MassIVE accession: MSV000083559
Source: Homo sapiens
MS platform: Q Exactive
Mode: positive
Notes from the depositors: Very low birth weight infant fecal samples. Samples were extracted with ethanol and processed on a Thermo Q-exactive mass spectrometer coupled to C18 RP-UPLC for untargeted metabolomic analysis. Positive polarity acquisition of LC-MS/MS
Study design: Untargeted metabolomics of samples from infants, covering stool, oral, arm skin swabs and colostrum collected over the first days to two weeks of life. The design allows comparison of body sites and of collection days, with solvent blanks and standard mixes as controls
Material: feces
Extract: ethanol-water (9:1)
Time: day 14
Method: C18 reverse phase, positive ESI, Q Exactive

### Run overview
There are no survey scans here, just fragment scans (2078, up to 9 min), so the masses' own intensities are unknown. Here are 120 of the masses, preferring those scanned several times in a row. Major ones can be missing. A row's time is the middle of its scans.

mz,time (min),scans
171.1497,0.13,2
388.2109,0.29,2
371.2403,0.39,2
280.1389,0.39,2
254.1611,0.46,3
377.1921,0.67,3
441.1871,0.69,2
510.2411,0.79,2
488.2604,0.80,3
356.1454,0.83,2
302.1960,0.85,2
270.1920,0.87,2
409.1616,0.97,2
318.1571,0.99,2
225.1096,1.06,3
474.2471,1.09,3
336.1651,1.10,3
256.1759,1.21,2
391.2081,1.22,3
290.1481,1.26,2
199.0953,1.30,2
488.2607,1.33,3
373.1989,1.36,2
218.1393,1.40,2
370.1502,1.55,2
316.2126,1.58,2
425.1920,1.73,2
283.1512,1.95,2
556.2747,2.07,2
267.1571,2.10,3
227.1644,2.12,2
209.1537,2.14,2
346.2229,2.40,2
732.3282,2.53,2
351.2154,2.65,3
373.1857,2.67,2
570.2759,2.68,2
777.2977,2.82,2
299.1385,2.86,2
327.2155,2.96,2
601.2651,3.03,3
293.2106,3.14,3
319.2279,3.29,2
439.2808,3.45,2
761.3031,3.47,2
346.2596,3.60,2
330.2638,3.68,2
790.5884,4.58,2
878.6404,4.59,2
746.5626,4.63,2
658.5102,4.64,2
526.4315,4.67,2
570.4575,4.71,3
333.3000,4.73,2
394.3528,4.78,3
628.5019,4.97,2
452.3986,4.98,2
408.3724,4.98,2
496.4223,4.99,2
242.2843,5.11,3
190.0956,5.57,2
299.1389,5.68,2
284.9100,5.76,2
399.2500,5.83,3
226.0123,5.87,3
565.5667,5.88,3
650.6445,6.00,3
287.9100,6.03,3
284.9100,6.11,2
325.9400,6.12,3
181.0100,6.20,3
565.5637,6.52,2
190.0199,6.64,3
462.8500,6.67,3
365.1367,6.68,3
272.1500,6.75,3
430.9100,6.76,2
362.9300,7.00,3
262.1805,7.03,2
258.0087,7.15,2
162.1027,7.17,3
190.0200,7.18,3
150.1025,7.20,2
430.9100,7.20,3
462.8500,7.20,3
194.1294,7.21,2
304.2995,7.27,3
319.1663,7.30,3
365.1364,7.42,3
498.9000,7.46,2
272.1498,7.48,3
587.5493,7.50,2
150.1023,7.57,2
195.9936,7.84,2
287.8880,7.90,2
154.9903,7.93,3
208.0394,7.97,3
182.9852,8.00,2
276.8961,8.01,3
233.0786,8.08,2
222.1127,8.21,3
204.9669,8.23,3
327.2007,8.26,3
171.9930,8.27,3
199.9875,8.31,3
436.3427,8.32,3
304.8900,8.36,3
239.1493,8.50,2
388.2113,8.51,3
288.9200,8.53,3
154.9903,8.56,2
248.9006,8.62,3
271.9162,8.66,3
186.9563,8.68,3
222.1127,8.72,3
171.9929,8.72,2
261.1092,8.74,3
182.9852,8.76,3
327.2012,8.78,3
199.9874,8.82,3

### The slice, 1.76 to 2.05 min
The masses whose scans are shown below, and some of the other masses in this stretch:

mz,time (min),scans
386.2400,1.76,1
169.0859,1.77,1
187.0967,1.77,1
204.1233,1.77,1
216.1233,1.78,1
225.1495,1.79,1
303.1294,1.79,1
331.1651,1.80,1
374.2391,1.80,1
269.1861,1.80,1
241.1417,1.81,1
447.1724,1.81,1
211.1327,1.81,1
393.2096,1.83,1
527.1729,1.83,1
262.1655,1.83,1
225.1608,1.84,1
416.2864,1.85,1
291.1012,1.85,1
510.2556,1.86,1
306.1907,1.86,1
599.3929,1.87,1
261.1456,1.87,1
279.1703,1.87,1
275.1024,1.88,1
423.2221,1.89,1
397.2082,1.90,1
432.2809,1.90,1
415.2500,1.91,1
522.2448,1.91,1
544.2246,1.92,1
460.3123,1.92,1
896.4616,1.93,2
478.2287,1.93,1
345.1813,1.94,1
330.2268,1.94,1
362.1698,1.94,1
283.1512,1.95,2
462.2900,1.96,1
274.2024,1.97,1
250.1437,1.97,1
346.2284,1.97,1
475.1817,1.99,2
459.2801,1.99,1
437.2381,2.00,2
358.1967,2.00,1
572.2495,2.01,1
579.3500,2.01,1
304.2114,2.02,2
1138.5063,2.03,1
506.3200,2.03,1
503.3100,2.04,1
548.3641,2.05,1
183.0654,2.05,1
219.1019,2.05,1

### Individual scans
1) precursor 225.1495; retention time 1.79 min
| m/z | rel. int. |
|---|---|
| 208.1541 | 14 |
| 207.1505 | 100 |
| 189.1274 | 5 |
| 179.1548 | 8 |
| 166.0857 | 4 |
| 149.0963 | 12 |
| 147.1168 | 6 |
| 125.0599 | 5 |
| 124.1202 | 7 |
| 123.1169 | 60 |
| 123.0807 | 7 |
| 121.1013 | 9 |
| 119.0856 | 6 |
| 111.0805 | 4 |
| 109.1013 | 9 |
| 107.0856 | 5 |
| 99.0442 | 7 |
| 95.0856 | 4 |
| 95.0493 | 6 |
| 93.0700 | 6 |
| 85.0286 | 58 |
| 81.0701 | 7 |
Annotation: C13H21O3+; most likely C13H20O3 as [M+H]+. No structure assigned. (p = 0.86).
Assigned peaks:
  81.0701: C6H9+
  85.0286: C4H5O2+
  93.0700: C7H9+
  95.0493: C6H7O+
  95.0856: C7H11+
  99.0442: C5H7O2+
  107.0856: C8H11+
  109.1013: C8H13+
  119.0856: C9H11+
  121.1013: C9H13+
  123.0807: C8H11O+
  123.1169: C9H15+
  125.0599: C7H9O2+
  147.1168: C11H15+ (loss of C2H6O3)
  149.0963: C10H13O+ (loss of C3H8O2)
  189.1274: C13H17O+ (loss of 2 H2O)

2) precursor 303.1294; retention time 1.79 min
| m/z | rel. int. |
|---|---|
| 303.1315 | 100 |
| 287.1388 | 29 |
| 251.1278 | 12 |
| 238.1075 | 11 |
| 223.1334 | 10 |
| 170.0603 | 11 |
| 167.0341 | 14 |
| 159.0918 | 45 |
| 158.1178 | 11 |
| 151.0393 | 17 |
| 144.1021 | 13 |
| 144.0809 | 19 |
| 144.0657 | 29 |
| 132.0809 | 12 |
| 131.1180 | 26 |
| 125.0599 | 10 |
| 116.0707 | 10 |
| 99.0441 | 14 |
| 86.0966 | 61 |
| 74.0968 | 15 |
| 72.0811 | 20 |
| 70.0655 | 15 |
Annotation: Small ions: 159.0918 C10H11N2+, 144.0809 C10H10N+, 144.0657 C6H10NO3+, 132.0809 C9H10N+, 116.0707 C5H10NO2+, 86.0966 C5H12N+, 74.0968 C4H12N+, 72.0811 C4H10N+, 70.0655 C4H8N+. Often a marker: 159.0918 (tryptophan immonium), 86.0966 (leucine or isoleucine immonium), 70.0655 (proline immonium); isomers are possible.

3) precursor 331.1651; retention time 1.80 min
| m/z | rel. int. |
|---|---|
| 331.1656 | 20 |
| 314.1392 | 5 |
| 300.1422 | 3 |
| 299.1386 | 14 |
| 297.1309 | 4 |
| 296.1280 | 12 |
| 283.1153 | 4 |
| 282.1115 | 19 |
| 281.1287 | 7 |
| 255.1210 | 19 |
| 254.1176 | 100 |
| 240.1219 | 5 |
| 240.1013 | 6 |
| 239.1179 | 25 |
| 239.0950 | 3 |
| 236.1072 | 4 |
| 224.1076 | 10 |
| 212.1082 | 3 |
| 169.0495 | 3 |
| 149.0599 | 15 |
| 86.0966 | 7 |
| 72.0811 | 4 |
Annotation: C18H23N2O4+; most likely C18H22N2O4 as [M+H]+. No structure assigned. (p = 0.81).
Assigned peaks:
  72.0811: C4H10N+
  86.0966: C5H12N+
  149.0599: C9H9O2+
  224.1076: C15H14NO+
  236.1072: C16H14NO+
  239.1179: C15H15N2O+ (loss of C3H8O3)
  240.1013: C15H14NO2+ (loss of C3H9NO2)
  254.1176: C16H16NO2+ (loss of C2H7NO2)
  281.1287: C17H17N2O2+
  282.1115: C17H16NO3+
  296.1280: C18H18NO3+ (loss of H2O + NH3)
  299.1386: C17H19N2O3+ (loss of CH4O)
  314.1392: C18H20NO4+ (loss of NH3)
  331.1656: C18H23N2O4+ (precursor)

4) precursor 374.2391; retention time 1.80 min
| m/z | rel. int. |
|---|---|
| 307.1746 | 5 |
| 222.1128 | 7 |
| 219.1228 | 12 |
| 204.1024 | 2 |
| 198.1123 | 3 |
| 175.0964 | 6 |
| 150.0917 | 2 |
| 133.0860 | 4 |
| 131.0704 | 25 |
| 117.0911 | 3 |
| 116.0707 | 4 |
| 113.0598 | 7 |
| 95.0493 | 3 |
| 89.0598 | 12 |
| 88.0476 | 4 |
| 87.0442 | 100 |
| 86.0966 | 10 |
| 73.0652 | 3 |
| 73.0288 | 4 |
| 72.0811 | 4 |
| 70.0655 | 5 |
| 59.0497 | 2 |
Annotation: Ion formula probably C15H36NO9+. A better scan would help confirm this. (p = 0.69).
Assigned peaks:
  87.0442: C4H7O2+
  89.0598: C4H9O2+
  113.0598: C6H9O2+
  131.0704: C6H11O3+
  133.0860: C6H13O3+
  175.0964: C8H15O4+
  307.1746: C14H27O7+

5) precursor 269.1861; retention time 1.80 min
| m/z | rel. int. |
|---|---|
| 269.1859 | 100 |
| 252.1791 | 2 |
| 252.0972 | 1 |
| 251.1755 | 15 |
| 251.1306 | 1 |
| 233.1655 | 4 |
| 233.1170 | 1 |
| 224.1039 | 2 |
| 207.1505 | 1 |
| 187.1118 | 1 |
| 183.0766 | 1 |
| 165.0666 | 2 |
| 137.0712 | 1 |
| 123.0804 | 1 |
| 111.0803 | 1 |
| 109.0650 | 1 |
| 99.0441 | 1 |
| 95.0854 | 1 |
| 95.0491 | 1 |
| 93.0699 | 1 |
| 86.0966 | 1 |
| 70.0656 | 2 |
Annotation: C14H25N2O3+; most likely C14H24N2O3 as [M+H]+. No structure assigned. (p = 0.93).
Assigned peaks:
  70.0656: C4H8N+
  86.0966: C5H12N+
  93.0699: C7H9+
  95.0491: C6H7O+
  95.0854: C7H11+
  99.0441: C5H7O2+
  109.0650: C7H9O+
  111.0803: C7H11O+
  123.0804: C8H11O+
  137.0712: C7H9N2O+
  183.0766: C8H11N2O3+ (loss of C6H14)
  187.1118: C13H15O+
  207.1505: C12H19N2O+ (loss of C2H6O2)
  233.1655: C14H21N2O+ (loss of 2 H2O)
  251.1755: C14H23N2O2+ (loss of H2O)
  269.1859: C14H25N2O3+ (precursor)

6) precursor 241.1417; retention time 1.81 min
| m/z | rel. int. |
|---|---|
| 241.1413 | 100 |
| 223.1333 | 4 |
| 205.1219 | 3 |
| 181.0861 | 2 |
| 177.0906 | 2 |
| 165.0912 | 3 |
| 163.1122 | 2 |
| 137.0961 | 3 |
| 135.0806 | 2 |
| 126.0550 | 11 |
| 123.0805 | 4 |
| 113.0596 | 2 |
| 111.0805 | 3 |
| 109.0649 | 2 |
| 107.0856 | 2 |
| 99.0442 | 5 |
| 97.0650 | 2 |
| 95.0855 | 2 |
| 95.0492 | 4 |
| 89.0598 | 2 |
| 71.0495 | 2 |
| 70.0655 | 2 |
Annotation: Small ions: 107.0856 C8H11+, 95.0855 C7H11+, 89.0598 C4H9O2+, 71.0495 C4H7O+, 70.0655 C4H8N+. Often a marker: 89.0598 (polyethylene glycol unit), 70.0655 (proline immonium); isomers are possible.

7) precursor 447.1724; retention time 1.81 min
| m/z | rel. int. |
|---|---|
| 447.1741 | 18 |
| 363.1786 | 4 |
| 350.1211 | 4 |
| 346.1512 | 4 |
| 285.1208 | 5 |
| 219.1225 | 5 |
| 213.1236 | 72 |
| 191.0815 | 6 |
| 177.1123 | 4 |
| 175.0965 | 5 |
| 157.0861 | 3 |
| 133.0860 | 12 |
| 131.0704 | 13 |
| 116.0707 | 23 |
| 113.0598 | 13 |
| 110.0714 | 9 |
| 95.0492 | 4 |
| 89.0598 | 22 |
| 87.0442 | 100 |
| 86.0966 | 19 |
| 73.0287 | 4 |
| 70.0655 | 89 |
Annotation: C20H28N2NaO8+; most likely C20H28N2O8 as [M+Na]+. No structure assigned. (p = 0.86). Likely class: Carboxylic acids and derivatives. This ion alone may not settle the call.
Assigned peaks:
  70.0655: C4H8N+
  86.0966: C5H12N+
  87.0442: C4H7O2+
  89.0598: C4H9O2+
  95.0492: C6H7O+
  113.0598: C6H9O2+
  116.0707: C5H10NO2+
  131.0704: C6H11O3+
  133.0860: C6H13O3+
  175.0965: C8H15O4+
  191.0815: C10H11N2O2+
  213.1236: C10H17N2O3+
  219.1225: C10H19O5+
  285.1208: C14H18N2NaO3+
  346.1512: C15H24NO8+
  447.1741: C20H28N2NaO8+ (precursor)

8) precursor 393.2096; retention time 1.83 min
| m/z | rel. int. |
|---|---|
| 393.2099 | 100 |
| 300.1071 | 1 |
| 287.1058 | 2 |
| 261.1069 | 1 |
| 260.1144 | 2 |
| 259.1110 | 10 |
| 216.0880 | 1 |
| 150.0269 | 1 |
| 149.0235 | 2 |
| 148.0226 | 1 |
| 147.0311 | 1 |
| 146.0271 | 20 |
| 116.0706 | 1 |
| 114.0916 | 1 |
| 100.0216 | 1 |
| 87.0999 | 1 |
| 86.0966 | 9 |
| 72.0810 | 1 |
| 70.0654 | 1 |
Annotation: Small ions: 86.0966 C5H12N+, 70.0654 C4H8N+. Often a marker: 86.0966 (leucine or isoleucine immonium); isomers are possible.

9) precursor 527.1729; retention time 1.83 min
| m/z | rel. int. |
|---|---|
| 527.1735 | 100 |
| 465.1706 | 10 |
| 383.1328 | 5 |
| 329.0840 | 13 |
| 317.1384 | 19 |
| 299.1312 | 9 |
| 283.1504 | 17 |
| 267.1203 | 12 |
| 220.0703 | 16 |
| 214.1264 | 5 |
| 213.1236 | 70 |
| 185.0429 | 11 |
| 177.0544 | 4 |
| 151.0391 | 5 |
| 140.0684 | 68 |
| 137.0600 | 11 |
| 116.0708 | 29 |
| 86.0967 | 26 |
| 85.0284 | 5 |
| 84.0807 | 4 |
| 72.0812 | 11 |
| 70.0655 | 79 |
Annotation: Small ions: 116.0708 C5H10NO2+, 86.0967 C5H12N+, 85.0284 C4H5O2+, 84.0807 C5H10N+, 72.0812 C4H10N+, 70.0655 C4H8N+. Often a marker: 86.0967 (leucine or isoleucine immonium), 70.0655 (proline immonium); isomers are possible.

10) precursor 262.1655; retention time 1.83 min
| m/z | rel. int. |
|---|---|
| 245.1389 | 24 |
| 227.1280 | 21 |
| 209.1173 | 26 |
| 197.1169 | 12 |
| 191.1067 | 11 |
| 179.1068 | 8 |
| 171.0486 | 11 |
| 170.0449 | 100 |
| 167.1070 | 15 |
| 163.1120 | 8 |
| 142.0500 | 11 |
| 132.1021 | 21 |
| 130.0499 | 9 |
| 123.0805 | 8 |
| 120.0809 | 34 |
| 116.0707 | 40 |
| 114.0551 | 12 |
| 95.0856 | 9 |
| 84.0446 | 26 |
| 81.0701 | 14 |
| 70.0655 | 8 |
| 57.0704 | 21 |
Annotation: Ion formula probably C12H24NO5+. (p = 0.71).
Assigned peaks:
  57.0704: C4H9+
  70.0655: C4H8N+
  81.0701: C6H9+
  84.0446: C4H6NO+
  95.0856: C7H11+
  114.0551: C5H8NO2+
  116.0707: C5H10NO2+
  120.0809: C8H10N+
  123.0805: C8H11O+
  130.0499: C5H8NO3+
  132.1021: C6H14NO2+
  142.0500: C6H8NO3+
  163.1120: C11H15O+
  167.1070: C10H15O2+
  179.1068: C11H15O2+
  191.1067: C12H15O2+
  197.1169: C11H17O3+
  209.1173: C12H17O3+ (loss of 2 H2O + NH3)
  227.1280: C12H19O4+ (loss of H2O + NH3)
  245.1389: C12H21O5+ (loss of NH3)

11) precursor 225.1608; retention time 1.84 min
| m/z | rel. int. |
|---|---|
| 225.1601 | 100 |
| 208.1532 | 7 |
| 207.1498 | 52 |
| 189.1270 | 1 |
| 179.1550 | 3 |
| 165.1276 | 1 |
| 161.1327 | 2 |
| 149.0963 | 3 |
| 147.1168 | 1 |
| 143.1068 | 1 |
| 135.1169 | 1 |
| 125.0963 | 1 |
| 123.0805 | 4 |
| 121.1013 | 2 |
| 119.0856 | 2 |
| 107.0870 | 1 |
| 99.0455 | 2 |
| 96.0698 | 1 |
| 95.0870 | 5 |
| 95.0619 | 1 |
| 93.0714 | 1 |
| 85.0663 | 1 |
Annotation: C12H21N2O2+; most likely C12H20N2O2 as [M+H]+. No structure assigned. (p = 0.95).
Assigned peaks:
  123.0805: C8H11O+
  149.0963: C10H13O+ (loss of C2H8N2O)
  179.1550: C11H19N2+ (loss of CH2O2)
  207.1498: C12H19N2O+ (loss of H2O)
  225.1601: C12H21N2O2+ (precursor)

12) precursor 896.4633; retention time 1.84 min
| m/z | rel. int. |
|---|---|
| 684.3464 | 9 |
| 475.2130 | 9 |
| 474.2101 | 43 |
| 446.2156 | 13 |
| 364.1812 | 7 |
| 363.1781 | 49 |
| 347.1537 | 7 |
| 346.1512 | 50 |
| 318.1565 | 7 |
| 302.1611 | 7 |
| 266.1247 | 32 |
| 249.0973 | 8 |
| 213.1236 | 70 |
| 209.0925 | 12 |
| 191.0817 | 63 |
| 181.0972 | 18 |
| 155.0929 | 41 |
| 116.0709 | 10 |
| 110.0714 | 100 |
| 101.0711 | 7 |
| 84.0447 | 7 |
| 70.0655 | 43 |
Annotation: Small ions: 116.0709 C5H10NO2+, 101.0711 C4H9N2O+, 84.0447 C4H6NO+, 70.0655 C4H8N+. Often a marker: 70.0655 (proline immonium); isomers are possible.

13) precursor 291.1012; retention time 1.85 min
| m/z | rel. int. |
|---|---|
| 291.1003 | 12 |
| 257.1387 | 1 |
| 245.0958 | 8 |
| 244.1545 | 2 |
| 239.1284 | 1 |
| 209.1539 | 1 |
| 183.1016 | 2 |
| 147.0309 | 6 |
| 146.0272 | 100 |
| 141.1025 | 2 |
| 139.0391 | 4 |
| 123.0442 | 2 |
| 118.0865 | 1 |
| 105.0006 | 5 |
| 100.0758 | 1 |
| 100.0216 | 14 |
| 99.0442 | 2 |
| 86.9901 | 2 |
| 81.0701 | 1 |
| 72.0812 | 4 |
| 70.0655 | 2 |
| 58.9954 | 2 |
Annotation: C11H19N2O5S+; most likely C11H18N2O5S as [M+H]+. No structure assigned. (p = 0.98). Likely class: Carboxylic acids and derivatives.
Chance of each structure for C11H18N2O5S [M+H]+:
  CC(C)C(NC(=O)C1CSCC(C(=O)O)N1)C(=O)O (in silico), p=9%
  CC(C)C(NC(=O)C1(C)NC(C(=O)O)CS1)C(=O)O (in silico), p=8%
  not listed, p=83%
Assigned peaks:
  72.0812: C4H10N+
  100.0216: C4H6NS+
  105.0006: C3H5O2S+
  139.0391: C7H7O3+
  146.0272: C5H8NO2S+
  245.0958: C10H17N2O3S+ (loss of CH2O2)
  291.1003: C11H19N2O5S+ (precursor)

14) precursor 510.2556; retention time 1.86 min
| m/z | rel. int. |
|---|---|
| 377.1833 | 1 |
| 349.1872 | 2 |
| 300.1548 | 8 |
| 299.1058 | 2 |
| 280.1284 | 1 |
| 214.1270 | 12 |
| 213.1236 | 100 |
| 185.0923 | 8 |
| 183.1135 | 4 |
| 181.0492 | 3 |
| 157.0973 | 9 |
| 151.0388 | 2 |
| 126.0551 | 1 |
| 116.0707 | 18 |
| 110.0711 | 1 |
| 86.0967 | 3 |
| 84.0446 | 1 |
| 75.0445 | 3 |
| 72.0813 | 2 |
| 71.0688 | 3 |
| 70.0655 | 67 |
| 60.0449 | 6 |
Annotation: Ion formula probably C23H36N5O8+. (p = 0.51).
Assigned peaks:
  60.0449: C2H6NO+
  70.0655: C4H8N+
  116.0707: C5H10NO2+
  157.0973: C7H13N2O2+
  185.0923: C8H13N2O3+
  213.1236: C10H17N2O3+
  300.1548: C13H22N3O5+

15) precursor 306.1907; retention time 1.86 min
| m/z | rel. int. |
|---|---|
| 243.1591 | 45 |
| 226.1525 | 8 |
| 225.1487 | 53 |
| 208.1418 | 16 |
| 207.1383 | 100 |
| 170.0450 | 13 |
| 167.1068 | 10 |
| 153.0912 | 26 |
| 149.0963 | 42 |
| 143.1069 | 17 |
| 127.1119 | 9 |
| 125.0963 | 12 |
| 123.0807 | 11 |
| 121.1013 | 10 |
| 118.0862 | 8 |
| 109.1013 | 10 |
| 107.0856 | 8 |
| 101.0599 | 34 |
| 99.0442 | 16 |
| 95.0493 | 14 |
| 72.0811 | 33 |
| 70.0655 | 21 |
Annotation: Composition C14H28NO6+; not identified further. (p = 0.97).
Assigned peaks:
  95.0493: C6H7O+
  99.0442: C5H7O2+
  101.0599: C5H9O2+
  107.0856: C8H11+
  109.1013: C8H13+
  121.1013: C9H13+
  123.0807: C8H11O+
  125.0963: C8H13O+
  127.1119: C8H15O+
  143.1069: C8H15O2+
  149.0963: C10H13O+
  153.0912: C9H13O2+
  167.1068: C10H15O2+
  207.1383: C13H19O2+
  225.1487: C13H21O3+
  243.1591: C13H23O4+ (loss of CH5NO2)

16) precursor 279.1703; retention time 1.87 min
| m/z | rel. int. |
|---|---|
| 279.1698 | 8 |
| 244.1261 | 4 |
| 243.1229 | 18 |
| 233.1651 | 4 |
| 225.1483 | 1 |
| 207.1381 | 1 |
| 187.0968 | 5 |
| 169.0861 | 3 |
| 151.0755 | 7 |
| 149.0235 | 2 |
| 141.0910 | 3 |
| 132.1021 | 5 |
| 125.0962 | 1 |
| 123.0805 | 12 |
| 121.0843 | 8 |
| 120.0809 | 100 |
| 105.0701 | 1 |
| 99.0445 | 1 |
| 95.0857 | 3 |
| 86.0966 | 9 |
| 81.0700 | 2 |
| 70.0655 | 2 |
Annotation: [M+H]+ of C15H22N2O3; a weak lead is H-Leu-Phe-OH, CC(C)CC(N)C(=O)NC(Cc1ccccc1)C(=O)O or something close to it. A better scan would help confirm this. (p = 0.67).
Chance of each structure for C15H22N2O3 [M+H]+:
  H-Leu-Phe-OH, CC(C)CC(N)C(=O)NC(Cc1ccccc1)C(=O)O, p=27%
  not listed, p=73%
Assigned peaks:
  86.0966: C5H12N+
  120.0809: C8H10N+
  123.0805: C8H11O+
  132.1021: C6H14NO2+
  151.0755: C9H11O2+
  279.1698: C15H23N2O3+ (precursor)

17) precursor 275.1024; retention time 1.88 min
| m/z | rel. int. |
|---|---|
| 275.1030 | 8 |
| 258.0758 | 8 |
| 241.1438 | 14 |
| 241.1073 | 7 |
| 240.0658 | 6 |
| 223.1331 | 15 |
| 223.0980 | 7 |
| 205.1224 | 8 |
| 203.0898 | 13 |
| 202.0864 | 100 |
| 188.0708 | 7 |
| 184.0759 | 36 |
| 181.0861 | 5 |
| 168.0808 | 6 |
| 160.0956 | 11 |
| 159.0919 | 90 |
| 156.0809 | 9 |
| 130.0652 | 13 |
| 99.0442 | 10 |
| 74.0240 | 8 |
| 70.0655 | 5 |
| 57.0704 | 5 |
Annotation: Ion C14H15N2O4+; neutral C14H14N2O4, RDBE 9; structure open.
Assigned peaks:
  57.0704: C4H9+
  70.0655: C4H8N+
  74.0240: C2H4NO2+
  99.0442: C5H7O2+
  130.0652: C9H8N+
  156.0809: C11H10N+
  159.0919: C10H11N2+
  168.0808: C12H10N+
  181.0861: C10H13O3+ (loss of C4H2N2O)
  184.0759: C12H10NO+ (loss of C2H5NO3)
  188.0708: C11H10NO2+ (loss of C3H5NO2)
  202.0864: C12H12NO2+ (loss of C2H3NO2)
  240.0658: C14H10NO3+ (loss of H2O + NH3)
  258.0758: C14H12NO4+ (loss of NH3)
  275.1030: C14H15N2O4+ (precursor)

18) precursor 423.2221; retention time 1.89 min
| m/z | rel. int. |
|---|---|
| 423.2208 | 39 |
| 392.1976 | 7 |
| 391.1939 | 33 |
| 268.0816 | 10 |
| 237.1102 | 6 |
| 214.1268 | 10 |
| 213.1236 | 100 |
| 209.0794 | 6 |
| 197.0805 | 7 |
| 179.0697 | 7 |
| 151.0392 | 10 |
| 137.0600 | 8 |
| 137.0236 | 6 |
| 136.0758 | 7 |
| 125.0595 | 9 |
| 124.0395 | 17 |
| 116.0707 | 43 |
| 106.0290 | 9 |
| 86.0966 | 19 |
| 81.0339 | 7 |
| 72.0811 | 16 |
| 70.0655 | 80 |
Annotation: Small ions: 116.0707 C5H10NO2+, 86.0966 C5H12N+, 81.0339 C5H5O+, 72.0811 C4H10N+, 70.0655 C4H8N+. Often a marker: 86.0966 (leucine or isoleucine immonium), 70.0655 (proline immonium); isomers are possible.

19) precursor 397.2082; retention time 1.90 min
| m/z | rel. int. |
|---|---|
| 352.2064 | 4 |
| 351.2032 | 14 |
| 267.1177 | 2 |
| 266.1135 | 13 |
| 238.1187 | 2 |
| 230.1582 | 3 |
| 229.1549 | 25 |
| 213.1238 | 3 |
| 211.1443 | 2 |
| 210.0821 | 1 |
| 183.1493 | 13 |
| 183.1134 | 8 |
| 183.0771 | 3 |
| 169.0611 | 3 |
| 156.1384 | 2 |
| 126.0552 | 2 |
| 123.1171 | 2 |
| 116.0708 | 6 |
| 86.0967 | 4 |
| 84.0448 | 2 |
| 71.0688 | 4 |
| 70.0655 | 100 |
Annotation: C18H29N4O6+; most likely C18H28N4O6 as [M+H]+. No structure assigned. (p = 0.89). Likely class: Polypeptides.
Chance of each structure for C18H28N4O6 [M+H]+:
  CCC(C)C(NC(=O)C1CCCN1C(=O)CNC(=O)C1CCC(=O)N1)C(=O)O (in silico), p=11%
  CC(C)CC(NC(=O)C1CCCN1C(=O)CNC(=O)C1CCC(=O)N1)C(=O)O (in silico), p=3%
  not listed, p=86%
Assigned peaks:
  70.0655: C4H8N+
  116.0708: C5H10NO2+
  183.1134: C9H15N2O2+
  183.1493: C10H19N2O+
  229.1549: C11H21N2O3+
  266.1135: C12H16N3O4+
  351.2032: C17H27N4O4+ (loss of CH2O2)

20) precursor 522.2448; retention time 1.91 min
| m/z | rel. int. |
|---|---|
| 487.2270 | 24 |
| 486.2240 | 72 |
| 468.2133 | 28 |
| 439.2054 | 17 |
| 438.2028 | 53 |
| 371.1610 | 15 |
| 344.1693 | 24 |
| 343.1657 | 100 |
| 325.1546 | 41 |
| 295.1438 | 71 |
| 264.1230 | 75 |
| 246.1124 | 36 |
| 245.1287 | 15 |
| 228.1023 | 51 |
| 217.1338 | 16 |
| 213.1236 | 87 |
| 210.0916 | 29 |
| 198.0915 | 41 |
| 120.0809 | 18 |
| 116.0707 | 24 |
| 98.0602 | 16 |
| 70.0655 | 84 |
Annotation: C25H36N3O9+; most likely C25H35N3O9 as [M+H]+. No structure assigned. (p = 0.93). Likely class: Carboxylic acids and derivatives.
Chance of each structure for C25H35N3O9 [M+H]+:
  O=C(CNC(Cc1ccccc1)C(=O)N1CCCC1C(=O)N1CCCC1C(=O)O)C(O)C(O)C(O)CO (in silico), p=14%
  O=C(O)C1CCCN1C(=O)C1CCCN1C(=O)C(Cc1ccccc1)NCC1(O)OC(CO)C(O)C1O (in silico), p=4%
  not listed, p=82%
Assigned peaks:
  70.0655: C4H8N+
  98.0602: C5H8NO+
  116.0707: C5H10NO2+
  120.0809: C8H10N+
  198.0915: C13H12NO+
  210.0916: C14H12NO+
  213.1236: C10H17N2O3+
  217.1338: C13H17N2O+
  228.1023: C14H14NO2+
  245.1287: C14H17N2O2+
  246.1124: C14H16NO3+
  264.1230: C14H18NO4+
  295.1438: C18H19N2O2+
  325.1546: C19H21N2O3+
  343.1657: C19H23N2O4+
  371.1610: C20H23N2O5+
  438.2028: C24H28N3O5+
  468.2133: C25H30N3O6+ (loss of 3 H2O)
  486.2240: C25H32N3O7+ (loss of 2 H2O)

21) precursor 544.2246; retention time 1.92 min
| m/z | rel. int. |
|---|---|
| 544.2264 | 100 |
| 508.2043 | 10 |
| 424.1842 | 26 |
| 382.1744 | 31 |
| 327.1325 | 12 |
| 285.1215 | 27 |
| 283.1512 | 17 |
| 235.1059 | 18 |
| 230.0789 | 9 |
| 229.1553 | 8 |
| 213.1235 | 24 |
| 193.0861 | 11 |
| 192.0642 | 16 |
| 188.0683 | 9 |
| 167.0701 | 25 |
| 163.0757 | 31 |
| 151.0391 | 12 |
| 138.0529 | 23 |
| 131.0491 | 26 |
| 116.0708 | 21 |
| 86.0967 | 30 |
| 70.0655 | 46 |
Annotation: Elutes with scan 20, and the two masses fit one molecule, C25H35N3O9, as [M+H]+ there and [M+Na]+ here. So this ion is probably C25H35N3NaO9+.
Assigned peaks:
  70.0655: C4H8N+
  86.0967: C5H12N+
  116.0708: C5H10NO2+
  131.0491: C9H7O+
  138.0529: C5H9NNaO2+
  151.0391: C8H7O3+
  163.0757: C10H11O2+
  167.0701: C9H11O3+
  188.0683: C9H11NNaO2+
  192.0642: C8H11NNaO3+
  193.0861: C11H13O3+
  213.1235: C10H17N2O3+
  230.0789: C11H13NNaO3+
  235.1059: C10H16N2NaO3+
  285.1215: C14H18N2NaO3+
  382.1744: C19H25N3NaO4+
  424.1842: C21H27N3NaO5+
  544.2264: C25H35N3NaO9+ (precursor)

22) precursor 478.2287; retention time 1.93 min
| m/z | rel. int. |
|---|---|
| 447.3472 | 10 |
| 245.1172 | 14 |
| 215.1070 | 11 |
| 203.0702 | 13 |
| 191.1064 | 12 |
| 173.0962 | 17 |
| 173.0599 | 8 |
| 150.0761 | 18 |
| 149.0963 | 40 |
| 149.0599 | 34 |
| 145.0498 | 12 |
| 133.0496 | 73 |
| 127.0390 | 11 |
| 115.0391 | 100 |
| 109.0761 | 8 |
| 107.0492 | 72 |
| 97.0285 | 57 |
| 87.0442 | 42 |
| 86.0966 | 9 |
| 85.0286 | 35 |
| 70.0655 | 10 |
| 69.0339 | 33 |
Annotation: Composition C21H36NO11+; not identified further. (p = 1.00). Likely class: Fatty Acyls.
Assigned peaks:
  69.0339: C4H5O+
  85.0286: C4H5O2+
  87.0442: C4H7O2+
  97.0285: C5H5O2+
  107.0492: C7H7O+
  115.0391: C5H7O3+
  127.0390: C6H7O3+
  133.0496: C5H9O4+
  145.0498: C6H9O4+
  149.0599: C9H9O2+
  149.0963: C10H13O+
  150.0761: C5H12NO4+
  173.0599: C11H9O2+
  173.0962: C12H13O+
  191.1064: C12H15O2+
  203.0702: C12H11O3+
  215.1070: C14H15O2+
  245.1172: C15H17O3+

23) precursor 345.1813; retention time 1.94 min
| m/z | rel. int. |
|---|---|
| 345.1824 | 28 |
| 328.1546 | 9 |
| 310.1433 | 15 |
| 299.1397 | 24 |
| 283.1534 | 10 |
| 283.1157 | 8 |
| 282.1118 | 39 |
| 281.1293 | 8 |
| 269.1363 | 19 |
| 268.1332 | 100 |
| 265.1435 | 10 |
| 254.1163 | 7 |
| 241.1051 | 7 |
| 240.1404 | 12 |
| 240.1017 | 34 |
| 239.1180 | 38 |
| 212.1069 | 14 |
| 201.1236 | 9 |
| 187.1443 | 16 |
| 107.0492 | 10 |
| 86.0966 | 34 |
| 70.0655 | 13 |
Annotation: Composition C19H25N2O4+; not identified further. (p = 0.98).
Assigned peaks:
  70.0655: C4H8N+
  86.0966: C5H12N+
  107.0492: C7H7O+
  187.1443: C9H19N2O2+
  201.1236: C9H17N2O3+
  212.1069: C14H14NO+
  239.1180: C15H15N2O+
  240.1017: C15H14NO2+
  254.1163: C16H16NO2+ (loss of C3H9NO2)
  265.1435: C15H21O4+ (loss of C4H4N2)
  268.1332: C17H18NO2+ (loss of C2H7NO2)
  281.1293: C17H17N2O2+
  282.1118: C17H16NO3+
  299.1397: C17H19N2O3+ (loss of C2H6O)
  310.1433: C19H20NO3+ (loss of H2O + NH3)
  328.1546: C19H22NO4+ (loss of NH3)
  345.1824: C19H25N2O4+ (precursor)

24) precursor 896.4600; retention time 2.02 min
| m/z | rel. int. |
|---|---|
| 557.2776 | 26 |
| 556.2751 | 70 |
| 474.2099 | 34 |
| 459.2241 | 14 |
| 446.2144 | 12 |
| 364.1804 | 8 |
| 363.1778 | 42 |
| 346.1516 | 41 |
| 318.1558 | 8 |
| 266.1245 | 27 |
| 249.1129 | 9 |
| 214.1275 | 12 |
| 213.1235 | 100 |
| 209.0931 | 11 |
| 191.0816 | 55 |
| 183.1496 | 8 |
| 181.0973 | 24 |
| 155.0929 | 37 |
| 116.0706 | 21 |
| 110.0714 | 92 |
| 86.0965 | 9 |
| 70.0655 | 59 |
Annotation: Small ions: 116.0706 C5H10NO2+, 86.0965 C5H12N+, 70.0655 C4H8N+. Often a marker: 70.0655 (proline immonium); isomers are possible.

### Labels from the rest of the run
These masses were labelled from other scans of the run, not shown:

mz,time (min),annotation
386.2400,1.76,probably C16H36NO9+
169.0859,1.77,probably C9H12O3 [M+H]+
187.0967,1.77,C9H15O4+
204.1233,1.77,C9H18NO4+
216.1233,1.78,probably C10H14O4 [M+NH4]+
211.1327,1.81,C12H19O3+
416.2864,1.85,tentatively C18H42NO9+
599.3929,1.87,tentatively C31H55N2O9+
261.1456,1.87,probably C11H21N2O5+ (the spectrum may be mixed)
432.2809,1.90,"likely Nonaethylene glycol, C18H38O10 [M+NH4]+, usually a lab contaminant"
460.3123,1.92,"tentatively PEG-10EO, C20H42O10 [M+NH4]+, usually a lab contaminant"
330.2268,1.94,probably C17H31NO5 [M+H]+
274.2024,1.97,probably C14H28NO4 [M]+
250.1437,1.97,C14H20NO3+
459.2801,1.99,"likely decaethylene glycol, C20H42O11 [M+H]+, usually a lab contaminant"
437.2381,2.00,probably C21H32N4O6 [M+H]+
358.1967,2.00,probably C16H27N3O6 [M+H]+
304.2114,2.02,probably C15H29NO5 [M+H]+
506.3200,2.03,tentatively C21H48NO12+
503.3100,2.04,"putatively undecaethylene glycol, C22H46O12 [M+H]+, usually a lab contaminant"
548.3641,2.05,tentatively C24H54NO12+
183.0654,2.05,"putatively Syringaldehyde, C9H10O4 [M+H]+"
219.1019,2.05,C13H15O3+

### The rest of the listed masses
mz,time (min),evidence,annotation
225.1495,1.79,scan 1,probably C13H20O3 [M+H]+
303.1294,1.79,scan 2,not assigned
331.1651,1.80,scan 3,probably C18H22N2O4 [M+H]+
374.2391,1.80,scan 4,tentatively C15H36NO9+
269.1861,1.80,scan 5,probably C14H24N2O3 [M+H]+
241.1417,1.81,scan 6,not assigned
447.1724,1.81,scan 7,probably C20H28N2O8 [M+Na]+
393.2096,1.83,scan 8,not assigned
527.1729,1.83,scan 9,not assigned
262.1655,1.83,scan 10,tentatively C12H24NO5+
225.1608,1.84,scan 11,probably C12H20N2O2 [M+H]+
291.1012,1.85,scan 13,probably C11H18N2O5S [M+H]+
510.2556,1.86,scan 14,tentatively C23H36N5O8+
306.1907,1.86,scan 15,C14H28NO6+
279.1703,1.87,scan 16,"tentatively H-Leu-Phe-OH or an isomer, C15H22N2O3 [M+H]+"
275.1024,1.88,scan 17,C14H15N2O4+
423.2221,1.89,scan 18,not assigned
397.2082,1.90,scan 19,probably C18H28N4O6 [M+H]+
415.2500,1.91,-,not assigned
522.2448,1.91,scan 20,probably C25H35N3O9 [M+H]+
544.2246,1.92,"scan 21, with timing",probably [M+Na]+ of the molecule that gives 522.2448 (C25H35N3O9)
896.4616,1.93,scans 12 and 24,not assigned
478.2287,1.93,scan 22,C21H36NO11+
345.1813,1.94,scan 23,C19H25N2O4+
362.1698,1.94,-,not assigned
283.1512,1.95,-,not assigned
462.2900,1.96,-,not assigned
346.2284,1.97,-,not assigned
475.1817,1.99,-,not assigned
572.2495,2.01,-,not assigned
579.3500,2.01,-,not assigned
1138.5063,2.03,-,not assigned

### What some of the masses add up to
- At 1.91 min, 2 masses probably come from one molecule, C25H35N3O9: 522.2448 [M+H]+ and 544.2246 [M+Na]+.